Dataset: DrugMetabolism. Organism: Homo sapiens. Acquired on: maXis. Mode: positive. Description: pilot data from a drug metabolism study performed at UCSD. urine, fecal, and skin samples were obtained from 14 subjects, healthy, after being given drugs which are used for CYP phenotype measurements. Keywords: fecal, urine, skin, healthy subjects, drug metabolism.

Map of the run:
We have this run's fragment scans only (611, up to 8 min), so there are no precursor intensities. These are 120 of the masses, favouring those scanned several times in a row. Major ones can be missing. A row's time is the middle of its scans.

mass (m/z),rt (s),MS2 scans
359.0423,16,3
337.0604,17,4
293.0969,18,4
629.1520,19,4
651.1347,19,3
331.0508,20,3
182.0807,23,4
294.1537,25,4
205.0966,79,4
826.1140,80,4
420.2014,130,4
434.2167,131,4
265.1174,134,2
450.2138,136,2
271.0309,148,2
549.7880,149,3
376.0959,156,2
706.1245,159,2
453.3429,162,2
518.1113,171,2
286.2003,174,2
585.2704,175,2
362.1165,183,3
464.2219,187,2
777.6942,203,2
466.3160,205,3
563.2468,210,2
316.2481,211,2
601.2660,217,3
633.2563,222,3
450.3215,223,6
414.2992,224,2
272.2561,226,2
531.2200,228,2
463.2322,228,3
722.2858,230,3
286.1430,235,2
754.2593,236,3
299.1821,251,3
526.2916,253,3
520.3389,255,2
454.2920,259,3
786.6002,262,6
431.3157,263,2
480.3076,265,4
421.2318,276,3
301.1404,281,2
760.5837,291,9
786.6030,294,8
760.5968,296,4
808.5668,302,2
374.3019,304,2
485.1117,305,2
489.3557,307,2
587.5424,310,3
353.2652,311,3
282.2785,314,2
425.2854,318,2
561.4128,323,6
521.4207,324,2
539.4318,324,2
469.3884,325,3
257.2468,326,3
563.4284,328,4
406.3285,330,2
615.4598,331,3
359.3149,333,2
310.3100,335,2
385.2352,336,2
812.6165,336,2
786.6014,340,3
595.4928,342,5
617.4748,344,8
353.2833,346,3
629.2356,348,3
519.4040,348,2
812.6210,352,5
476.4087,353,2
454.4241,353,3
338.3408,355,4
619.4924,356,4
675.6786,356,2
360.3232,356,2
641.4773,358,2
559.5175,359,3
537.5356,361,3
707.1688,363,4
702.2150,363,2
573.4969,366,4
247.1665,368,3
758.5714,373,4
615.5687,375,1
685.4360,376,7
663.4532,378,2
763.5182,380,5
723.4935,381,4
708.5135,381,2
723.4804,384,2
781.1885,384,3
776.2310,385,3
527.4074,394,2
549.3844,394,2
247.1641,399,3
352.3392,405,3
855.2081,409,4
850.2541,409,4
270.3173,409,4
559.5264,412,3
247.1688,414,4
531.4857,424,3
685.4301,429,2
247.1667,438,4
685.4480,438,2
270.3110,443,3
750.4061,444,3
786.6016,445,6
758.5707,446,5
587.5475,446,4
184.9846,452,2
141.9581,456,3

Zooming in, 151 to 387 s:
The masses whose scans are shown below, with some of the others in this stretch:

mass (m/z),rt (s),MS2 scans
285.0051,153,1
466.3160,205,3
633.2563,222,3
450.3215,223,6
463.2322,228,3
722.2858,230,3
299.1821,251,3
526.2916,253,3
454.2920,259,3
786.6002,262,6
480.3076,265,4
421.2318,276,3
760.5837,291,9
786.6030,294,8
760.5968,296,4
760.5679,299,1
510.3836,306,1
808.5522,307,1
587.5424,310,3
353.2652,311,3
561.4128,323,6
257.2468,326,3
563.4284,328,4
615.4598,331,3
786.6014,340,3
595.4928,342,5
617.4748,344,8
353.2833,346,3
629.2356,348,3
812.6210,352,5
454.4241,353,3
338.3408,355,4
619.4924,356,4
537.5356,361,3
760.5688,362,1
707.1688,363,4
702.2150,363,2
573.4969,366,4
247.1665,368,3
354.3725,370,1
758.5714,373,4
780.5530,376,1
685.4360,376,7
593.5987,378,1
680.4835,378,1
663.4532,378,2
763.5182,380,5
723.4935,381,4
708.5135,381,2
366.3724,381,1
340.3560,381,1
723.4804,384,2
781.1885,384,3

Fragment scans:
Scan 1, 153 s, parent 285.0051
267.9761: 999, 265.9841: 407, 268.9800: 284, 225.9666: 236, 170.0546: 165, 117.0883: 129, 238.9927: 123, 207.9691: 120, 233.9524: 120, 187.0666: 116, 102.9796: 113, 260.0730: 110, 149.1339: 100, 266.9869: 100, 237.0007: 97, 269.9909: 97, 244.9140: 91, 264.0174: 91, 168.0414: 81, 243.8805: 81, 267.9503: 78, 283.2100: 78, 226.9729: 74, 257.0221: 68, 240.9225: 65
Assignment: Precursor loses NH3 to 267.9761.

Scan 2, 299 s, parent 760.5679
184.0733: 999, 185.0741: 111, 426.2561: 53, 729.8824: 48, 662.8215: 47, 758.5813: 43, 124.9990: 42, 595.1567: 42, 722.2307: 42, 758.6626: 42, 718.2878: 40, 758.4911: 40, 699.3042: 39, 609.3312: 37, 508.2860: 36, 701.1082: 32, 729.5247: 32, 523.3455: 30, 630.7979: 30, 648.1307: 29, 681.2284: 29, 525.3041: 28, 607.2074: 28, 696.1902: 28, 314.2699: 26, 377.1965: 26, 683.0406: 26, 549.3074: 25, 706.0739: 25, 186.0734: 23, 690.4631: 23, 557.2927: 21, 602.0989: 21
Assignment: Tentatively the lipid PC 34:2 (C42H80NO8P, [M+H]+). What was isolated is the M+2 isotope of that ion. Estimated probability 0.68.

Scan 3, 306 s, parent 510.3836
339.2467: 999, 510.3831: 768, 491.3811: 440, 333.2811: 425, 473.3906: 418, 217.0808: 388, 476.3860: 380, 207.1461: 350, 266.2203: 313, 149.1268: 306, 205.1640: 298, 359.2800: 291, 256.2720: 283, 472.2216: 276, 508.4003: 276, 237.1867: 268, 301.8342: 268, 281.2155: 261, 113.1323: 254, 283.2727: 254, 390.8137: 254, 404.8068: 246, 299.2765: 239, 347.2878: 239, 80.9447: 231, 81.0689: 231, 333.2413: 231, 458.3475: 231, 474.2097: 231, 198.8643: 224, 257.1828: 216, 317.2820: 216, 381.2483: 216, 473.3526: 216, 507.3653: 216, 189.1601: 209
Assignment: Fragments with one fitting formula: 149.1268 C6H17N2O2+, 113.1323 C8H17+.

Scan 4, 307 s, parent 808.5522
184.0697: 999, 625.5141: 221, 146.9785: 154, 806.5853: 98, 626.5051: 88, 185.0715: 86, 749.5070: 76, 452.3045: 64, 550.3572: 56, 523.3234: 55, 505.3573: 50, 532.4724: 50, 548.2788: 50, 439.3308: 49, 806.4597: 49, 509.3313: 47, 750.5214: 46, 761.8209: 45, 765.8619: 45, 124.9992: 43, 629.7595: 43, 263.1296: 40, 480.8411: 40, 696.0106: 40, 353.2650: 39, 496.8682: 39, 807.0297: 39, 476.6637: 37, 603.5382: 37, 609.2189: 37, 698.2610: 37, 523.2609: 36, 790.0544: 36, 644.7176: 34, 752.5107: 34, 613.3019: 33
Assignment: Best ion formula, uncertain: C45H79NO9P+.

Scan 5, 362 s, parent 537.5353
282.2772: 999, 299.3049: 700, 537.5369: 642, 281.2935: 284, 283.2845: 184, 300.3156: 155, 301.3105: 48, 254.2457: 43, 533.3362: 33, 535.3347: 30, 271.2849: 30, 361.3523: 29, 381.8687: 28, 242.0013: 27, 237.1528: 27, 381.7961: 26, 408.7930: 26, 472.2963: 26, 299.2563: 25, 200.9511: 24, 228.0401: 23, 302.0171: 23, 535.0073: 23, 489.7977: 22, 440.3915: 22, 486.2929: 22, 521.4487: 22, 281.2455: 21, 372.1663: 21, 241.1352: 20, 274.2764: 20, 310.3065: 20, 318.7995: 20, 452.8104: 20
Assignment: Tentatively N-[2-(hexadecanoylamino)ethyl]hexadecanamide, CCCCCCCCCCCCCCCC(=O)NCCNC(=O)CCCCCCCCCCCCCCC or a related isomer (C34H68N2O2, [M+H]+). Estimated probability 0.64. Class: Fatty Acyls.
Annotated peaks: 254.2457 = C16H32NO+; 281.2935 = C18H37N2+; 282.2772 = C18H36NO+; 299.3049 = C18H39N2O+; 537.5369 = C34H69N2O2+ precursor

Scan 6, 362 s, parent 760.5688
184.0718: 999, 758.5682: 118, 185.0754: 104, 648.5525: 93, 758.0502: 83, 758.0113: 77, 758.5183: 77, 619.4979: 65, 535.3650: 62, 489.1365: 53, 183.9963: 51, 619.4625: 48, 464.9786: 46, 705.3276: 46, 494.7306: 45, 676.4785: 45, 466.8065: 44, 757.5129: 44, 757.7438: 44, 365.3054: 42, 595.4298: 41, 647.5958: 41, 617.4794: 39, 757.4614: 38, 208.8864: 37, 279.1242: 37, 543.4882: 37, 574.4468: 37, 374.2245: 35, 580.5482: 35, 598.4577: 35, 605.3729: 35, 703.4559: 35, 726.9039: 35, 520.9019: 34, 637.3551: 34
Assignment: Tentatively the lipid PC 34:2 (C42H80NO8P, [M+H]+). What was isolated is the M+2 isotope of that ion. Estimated probability 0.59.

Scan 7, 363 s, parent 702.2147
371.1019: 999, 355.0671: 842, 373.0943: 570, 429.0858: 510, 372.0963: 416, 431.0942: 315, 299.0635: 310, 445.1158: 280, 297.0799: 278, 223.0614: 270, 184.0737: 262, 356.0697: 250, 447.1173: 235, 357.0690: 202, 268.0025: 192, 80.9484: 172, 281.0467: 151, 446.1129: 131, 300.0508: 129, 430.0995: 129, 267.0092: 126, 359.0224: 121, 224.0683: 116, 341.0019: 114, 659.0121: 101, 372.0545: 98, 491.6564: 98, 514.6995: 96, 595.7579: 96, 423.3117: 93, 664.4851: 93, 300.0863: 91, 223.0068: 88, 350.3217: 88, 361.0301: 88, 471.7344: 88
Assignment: Likely siloxane background ion. A better scan would help confirm this. Estimated probability 0.93.

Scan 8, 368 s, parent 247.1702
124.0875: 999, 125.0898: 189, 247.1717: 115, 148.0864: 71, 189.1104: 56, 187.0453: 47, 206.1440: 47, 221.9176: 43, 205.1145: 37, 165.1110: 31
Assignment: Best ion formula, uncertain: C16H23O2+. Estimated probability 0.54.

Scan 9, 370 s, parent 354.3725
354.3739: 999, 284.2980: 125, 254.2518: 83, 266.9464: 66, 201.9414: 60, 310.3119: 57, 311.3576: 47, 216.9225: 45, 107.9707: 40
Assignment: Best ion formula, uncertain: C23H48NO+. A better scan would help confirm this.

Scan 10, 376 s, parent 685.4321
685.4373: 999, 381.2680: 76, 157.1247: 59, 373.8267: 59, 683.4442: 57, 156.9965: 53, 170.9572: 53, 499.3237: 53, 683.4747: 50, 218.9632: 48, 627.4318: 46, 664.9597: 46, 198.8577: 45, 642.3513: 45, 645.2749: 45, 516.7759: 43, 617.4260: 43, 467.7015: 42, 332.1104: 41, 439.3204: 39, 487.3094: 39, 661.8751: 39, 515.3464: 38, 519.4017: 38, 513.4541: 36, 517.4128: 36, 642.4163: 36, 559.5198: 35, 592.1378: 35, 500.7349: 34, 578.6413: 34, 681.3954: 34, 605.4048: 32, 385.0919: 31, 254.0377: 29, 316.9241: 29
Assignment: Best ion formula, uncertain: C42H63NaO4P+. Another ion of the same compound would help confirm this.

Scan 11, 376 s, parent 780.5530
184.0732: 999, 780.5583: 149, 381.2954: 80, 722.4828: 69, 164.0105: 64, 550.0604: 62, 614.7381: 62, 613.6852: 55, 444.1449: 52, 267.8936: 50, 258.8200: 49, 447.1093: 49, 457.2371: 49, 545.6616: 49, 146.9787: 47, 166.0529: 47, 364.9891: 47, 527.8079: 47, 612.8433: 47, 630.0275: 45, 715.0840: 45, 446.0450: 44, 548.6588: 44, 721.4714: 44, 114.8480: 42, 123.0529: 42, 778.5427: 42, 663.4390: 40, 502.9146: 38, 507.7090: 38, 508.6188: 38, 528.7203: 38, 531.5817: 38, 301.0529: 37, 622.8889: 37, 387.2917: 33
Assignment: Likely formula C44H78NO8P ([M+H]+, ion C44H79NO8P+). Estimated probability 0.92. Class: Glycerophospholipids.
Annotated peaks: 164.0105 = C4H7NO4P+; 184.0732 = C5H15NO4P+; 381.2954 = C23H41O4+; 457.2371 = C23H38O7P+; 663.4390 = C38H64O7P+; 721.4714 = C41H70O8P+ (C3H9N lost); 780.5583 = C44H79NO8P+ precursor

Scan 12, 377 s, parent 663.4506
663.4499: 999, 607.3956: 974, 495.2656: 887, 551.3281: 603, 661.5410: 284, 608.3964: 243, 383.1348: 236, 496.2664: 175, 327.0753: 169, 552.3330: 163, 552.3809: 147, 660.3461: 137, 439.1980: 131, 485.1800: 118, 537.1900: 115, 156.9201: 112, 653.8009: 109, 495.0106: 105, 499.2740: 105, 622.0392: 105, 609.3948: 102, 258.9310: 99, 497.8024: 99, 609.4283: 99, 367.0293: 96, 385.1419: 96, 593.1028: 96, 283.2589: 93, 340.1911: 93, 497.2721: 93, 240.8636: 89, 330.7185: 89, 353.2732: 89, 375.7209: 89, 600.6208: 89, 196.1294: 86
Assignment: Tentatively Tris(2,4-di-tert-butylphenyl)phosphate, CC(C)(C)c1ccc(OP(=O)(Oc2ccc(C(C)(C)C)cc2C(C)(C)C)Oc2ccc(C(C)(C)C)cc2C(C)(C)C)c(C(C)(C)C)c1 or a related isomer (C42H63O4P, [M+H]+). Estimated probability 0.58. Class: Organic phosphoric acids and derivatives.
Annotated peaks: 327.0753 = C18H16O4P+; 439.1980 = C26H32O4P+; 495.2656 = C30H40O4P+; 551.3281 = C34H48O4P+; 607.3956 = C38H56O4P+ (C4H8 lost); 663.4499 = C42H64O4P+ precursor
Possible structures for C42H63O4P [M+H]+ (probability): 45% Tris(2,4-di-tert-butylphenyl)phosphate, CC(C)(C)c1ccc(OP(=O)(Oc2ccc(C(C)(C)C)cc2C(C)(C)C)Oc2ccc(C(C)(C)C)cc2C(C)(C)C)c(C(C)(C)C)c1; 5% tris(2,6-ditert-butylphenyl) phosphate, CC(C)(C)c1cccc(C(C)(C)C)c1OP(=O)(Oc1c(C(C)(C)C)cccc1C(C)(C)C)Oc1c(C(C)(C)C)cccc1C(C)(C)C; 50% none of these

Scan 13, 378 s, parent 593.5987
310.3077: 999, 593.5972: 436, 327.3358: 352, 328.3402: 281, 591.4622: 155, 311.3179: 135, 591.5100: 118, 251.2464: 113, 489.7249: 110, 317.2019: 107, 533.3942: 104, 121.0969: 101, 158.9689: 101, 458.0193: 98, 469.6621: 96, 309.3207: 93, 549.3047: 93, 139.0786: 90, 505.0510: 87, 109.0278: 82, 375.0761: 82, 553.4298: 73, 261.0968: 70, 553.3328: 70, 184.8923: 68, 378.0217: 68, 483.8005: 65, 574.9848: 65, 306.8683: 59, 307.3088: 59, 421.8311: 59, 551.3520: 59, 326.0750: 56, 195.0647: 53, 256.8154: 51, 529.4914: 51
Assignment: Best ion formula, uncertain: C38H77N2O2+. Estimated probability 0.64.
Annotated peaks: 109.0278 = C6H5O2+; 121.0969 = C4H13N2O2+; 251.2464 = C16H31N2+; 307.3088 = C20H39N2+; 310.3077 = C20H40NO+; 327.3358 = C20H43N2O+; 593.5972 = C38H77N2O2+ precursor
Possible structures for C38H76N2O2 [M+H]+ (probability): 43% CCCCCCCCCCCCCCCCCC(=O)NCCNC(=O)CCCCCCCCCCCCCCCCC; 6% CC(C)CCCCCCCCCCCCCCC(=O)NCCNC(=O)CCCCCCCCCCCCCCC(C)C; 51% none of these

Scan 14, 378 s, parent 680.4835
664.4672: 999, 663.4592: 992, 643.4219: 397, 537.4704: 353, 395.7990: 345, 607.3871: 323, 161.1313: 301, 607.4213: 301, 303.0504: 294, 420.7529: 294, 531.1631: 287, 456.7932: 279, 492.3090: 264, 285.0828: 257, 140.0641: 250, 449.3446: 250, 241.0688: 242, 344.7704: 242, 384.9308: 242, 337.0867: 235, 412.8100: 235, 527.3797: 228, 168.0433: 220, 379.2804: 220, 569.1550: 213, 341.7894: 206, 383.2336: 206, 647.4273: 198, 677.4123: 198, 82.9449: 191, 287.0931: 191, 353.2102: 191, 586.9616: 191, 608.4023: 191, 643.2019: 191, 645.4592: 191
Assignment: Elutes with scan 12, and together they fit one molecule, C42H63O4P, as [M+H]+ there and [M+NH4]+ here. So this ion is probably C42H67NO4P+.

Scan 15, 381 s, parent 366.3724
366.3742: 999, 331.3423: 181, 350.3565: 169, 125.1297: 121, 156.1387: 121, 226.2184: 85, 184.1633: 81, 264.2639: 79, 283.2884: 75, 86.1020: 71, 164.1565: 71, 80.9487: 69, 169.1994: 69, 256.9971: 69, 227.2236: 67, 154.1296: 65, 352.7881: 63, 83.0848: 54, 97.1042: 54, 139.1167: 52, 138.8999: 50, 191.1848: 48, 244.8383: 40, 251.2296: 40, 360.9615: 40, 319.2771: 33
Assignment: Best ion formula, uncertain: C24H48NO+. A better scan would help confirm this.

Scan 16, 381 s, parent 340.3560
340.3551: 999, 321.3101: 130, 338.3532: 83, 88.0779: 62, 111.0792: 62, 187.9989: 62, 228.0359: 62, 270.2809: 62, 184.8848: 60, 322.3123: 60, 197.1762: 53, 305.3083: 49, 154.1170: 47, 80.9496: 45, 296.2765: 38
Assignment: Best ion formula, uncertain: C22H46NO+. A better scan would help confirm this.

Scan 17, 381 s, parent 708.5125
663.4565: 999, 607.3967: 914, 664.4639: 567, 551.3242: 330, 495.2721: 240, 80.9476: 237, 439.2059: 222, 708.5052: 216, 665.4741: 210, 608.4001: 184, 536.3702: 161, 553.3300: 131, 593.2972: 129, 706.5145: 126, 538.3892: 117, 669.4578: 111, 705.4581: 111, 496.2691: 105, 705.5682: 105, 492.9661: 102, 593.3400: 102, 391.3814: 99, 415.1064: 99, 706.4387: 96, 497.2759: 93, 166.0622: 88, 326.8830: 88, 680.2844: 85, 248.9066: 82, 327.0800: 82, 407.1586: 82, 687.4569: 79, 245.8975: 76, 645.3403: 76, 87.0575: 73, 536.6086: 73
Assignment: Best ion formula, uncertain: C37H75NO9P+. A better scan would help confirm this. Estimated probability 0.61.
Annotated peaks: 166.0622 = C5H13NO3P+; 439.2059 = C19H36O9P+; 495.2721 = C23H44O9P+; 496.2691 = C22H43NO9P+; 536.3702 = C27H55NO7P+; 607.3967 = C31H60O9P+; 663.4565 = C35H68O9P+ (C2H7N lost); 665.4741 = C35H70O9P+ (C2H5N lost)

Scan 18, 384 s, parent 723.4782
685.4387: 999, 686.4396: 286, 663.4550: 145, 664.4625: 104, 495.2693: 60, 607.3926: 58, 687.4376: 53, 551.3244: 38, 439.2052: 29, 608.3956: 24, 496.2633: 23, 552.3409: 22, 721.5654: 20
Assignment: Tentative formulas, best first: C51H63O3+, score 0.24. Precursor loses C2H4O2 to 663.4550.

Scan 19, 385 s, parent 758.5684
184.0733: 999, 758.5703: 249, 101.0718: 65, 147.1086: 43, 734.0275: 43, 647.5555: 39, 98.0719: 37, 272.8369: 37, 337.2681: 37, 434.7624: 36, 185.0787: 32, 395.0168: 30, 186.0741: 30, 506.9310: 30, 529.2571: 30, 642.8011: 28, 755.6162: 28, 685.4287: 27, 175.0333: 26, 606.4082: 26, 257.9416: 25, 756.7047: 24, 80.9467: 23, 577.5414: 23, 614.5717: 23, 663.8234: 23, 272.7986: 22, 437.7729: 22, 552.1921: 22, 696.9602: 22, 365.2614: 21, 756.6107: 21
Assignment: Lipid: PC 34:2 (C42H80NO8P, [M+H]+). Only the total of carbons and double bonds is known.
Annotated peaks: 184.0733 = C5H15NO4P+; 758.5703 = C42H81NO8P+ precursor

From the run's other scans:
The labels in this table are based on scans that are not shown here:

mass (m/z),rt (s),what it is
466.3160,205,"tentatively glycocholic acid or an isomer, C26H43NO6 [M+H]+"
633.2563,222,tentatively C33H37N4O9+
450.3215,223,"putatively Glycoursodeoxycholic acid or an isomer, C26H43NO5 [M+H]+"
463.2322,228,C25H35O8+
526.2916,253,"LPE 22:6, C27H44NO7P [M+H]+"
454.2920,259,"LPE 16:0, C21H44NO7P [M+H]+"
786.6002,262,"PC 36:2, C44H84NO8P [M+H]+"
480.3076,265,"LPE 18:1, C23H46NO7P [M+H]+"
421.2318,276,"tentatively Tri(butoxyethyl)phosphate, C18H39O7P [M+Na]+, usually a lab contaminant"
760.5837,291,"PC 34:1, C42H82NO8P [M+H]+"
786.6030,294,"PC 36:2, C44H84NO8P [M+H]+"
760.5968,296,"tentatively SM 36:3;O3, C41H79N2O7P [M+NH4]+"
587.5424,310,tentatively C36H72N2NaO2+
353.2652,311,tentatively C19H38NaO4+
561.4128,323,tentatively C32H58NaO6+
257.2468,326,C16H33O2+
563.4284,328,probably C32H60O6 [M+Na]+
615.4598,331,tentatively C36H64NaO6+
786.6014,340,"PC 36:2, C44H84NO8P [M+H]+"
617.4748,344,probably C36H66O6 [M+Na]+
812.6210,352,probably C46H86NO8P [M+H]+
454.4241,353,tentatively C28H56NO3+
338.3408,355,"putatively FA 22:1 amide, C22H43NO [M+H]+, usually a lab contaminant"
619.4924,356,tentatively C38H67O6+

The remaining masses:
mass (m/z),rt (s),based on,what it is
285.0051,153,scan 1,unknown
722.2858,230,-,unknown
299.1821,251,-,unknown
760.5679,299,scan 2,perhaps an isotope peak of C42H81NO8P+
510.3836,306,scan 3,unknown
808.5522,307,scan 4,tentatively C45H79NO9P+
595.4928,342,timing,probably [M+H]+ of the molecule that gives 617.4748 (C36H66O6)
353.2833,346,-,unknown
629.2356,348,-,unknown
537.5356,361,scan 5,"tentatively N-[2-(hexadecanoylamino)ethyl]hexadecanamide or an isomer, C34H68N2O2 [M+H]+, usually a lab contaminant"
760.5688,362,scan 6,perhaps an isotope peak of C42H81NO8P+
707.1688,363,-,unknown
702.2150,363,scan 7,probably a siloxane background ion
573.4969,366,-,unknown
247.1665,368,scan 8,tentatively C16H23O2+
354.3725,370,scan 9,tentatively C23H48NO+
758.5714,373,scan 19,"PC 34:2, C42H80NO8P [M+H]+"
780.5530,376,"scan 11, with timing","probably C44H78NO8P [M+H]+, though it may just be [M+Na]+ of the molecule that gives 758.5714 (PC 34:2)"
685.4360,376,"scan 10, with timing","probably [M+Na]+ of the molecule that gives 663.4532 (tentatively Tris(2,4-di-tert-butylphenyl)phosphate or an isomer), usually a lab contaminant"
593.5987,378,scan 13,tentatively C38H77N2O2+
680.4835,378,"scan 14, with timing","probably [M+NH4]+ of the molecule that gives 663.4532 (tentatively Tris(2,4-di-tert-butylphenyl)phosphate or an isomer), usually a lab contaminant"
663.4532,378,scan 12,"tentatively Tris(2,4-di-tert-butylphenyl)phosphate or an isomer, C42H63O4P [M+H]+, usually a lab contaminant"
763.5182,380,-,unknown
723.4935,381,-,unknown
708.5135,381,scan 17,tentatively C37H75NO9P+
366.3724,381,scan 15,tentatively C24H48NO+
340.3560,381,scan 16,tentatively C22H46NO+
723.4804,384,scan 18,unknown
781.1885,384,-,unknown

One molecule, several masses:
- At 344 s, 2 masses probably come from one molecule, C36H66O6: 617.4748 [M+Na]+ and 595.4928 [M+H]+.
- At 378 s, 3 masses probably come from one molecule, tentatively Tris(2,4-di-tert-butylphenyl)phosphate or an isomer (C42H63O4P), usually a lab contaminant: 663.4532 [M+H]+, 685.4360 [M+Na]+ and 680.4835 [M+NH4]+.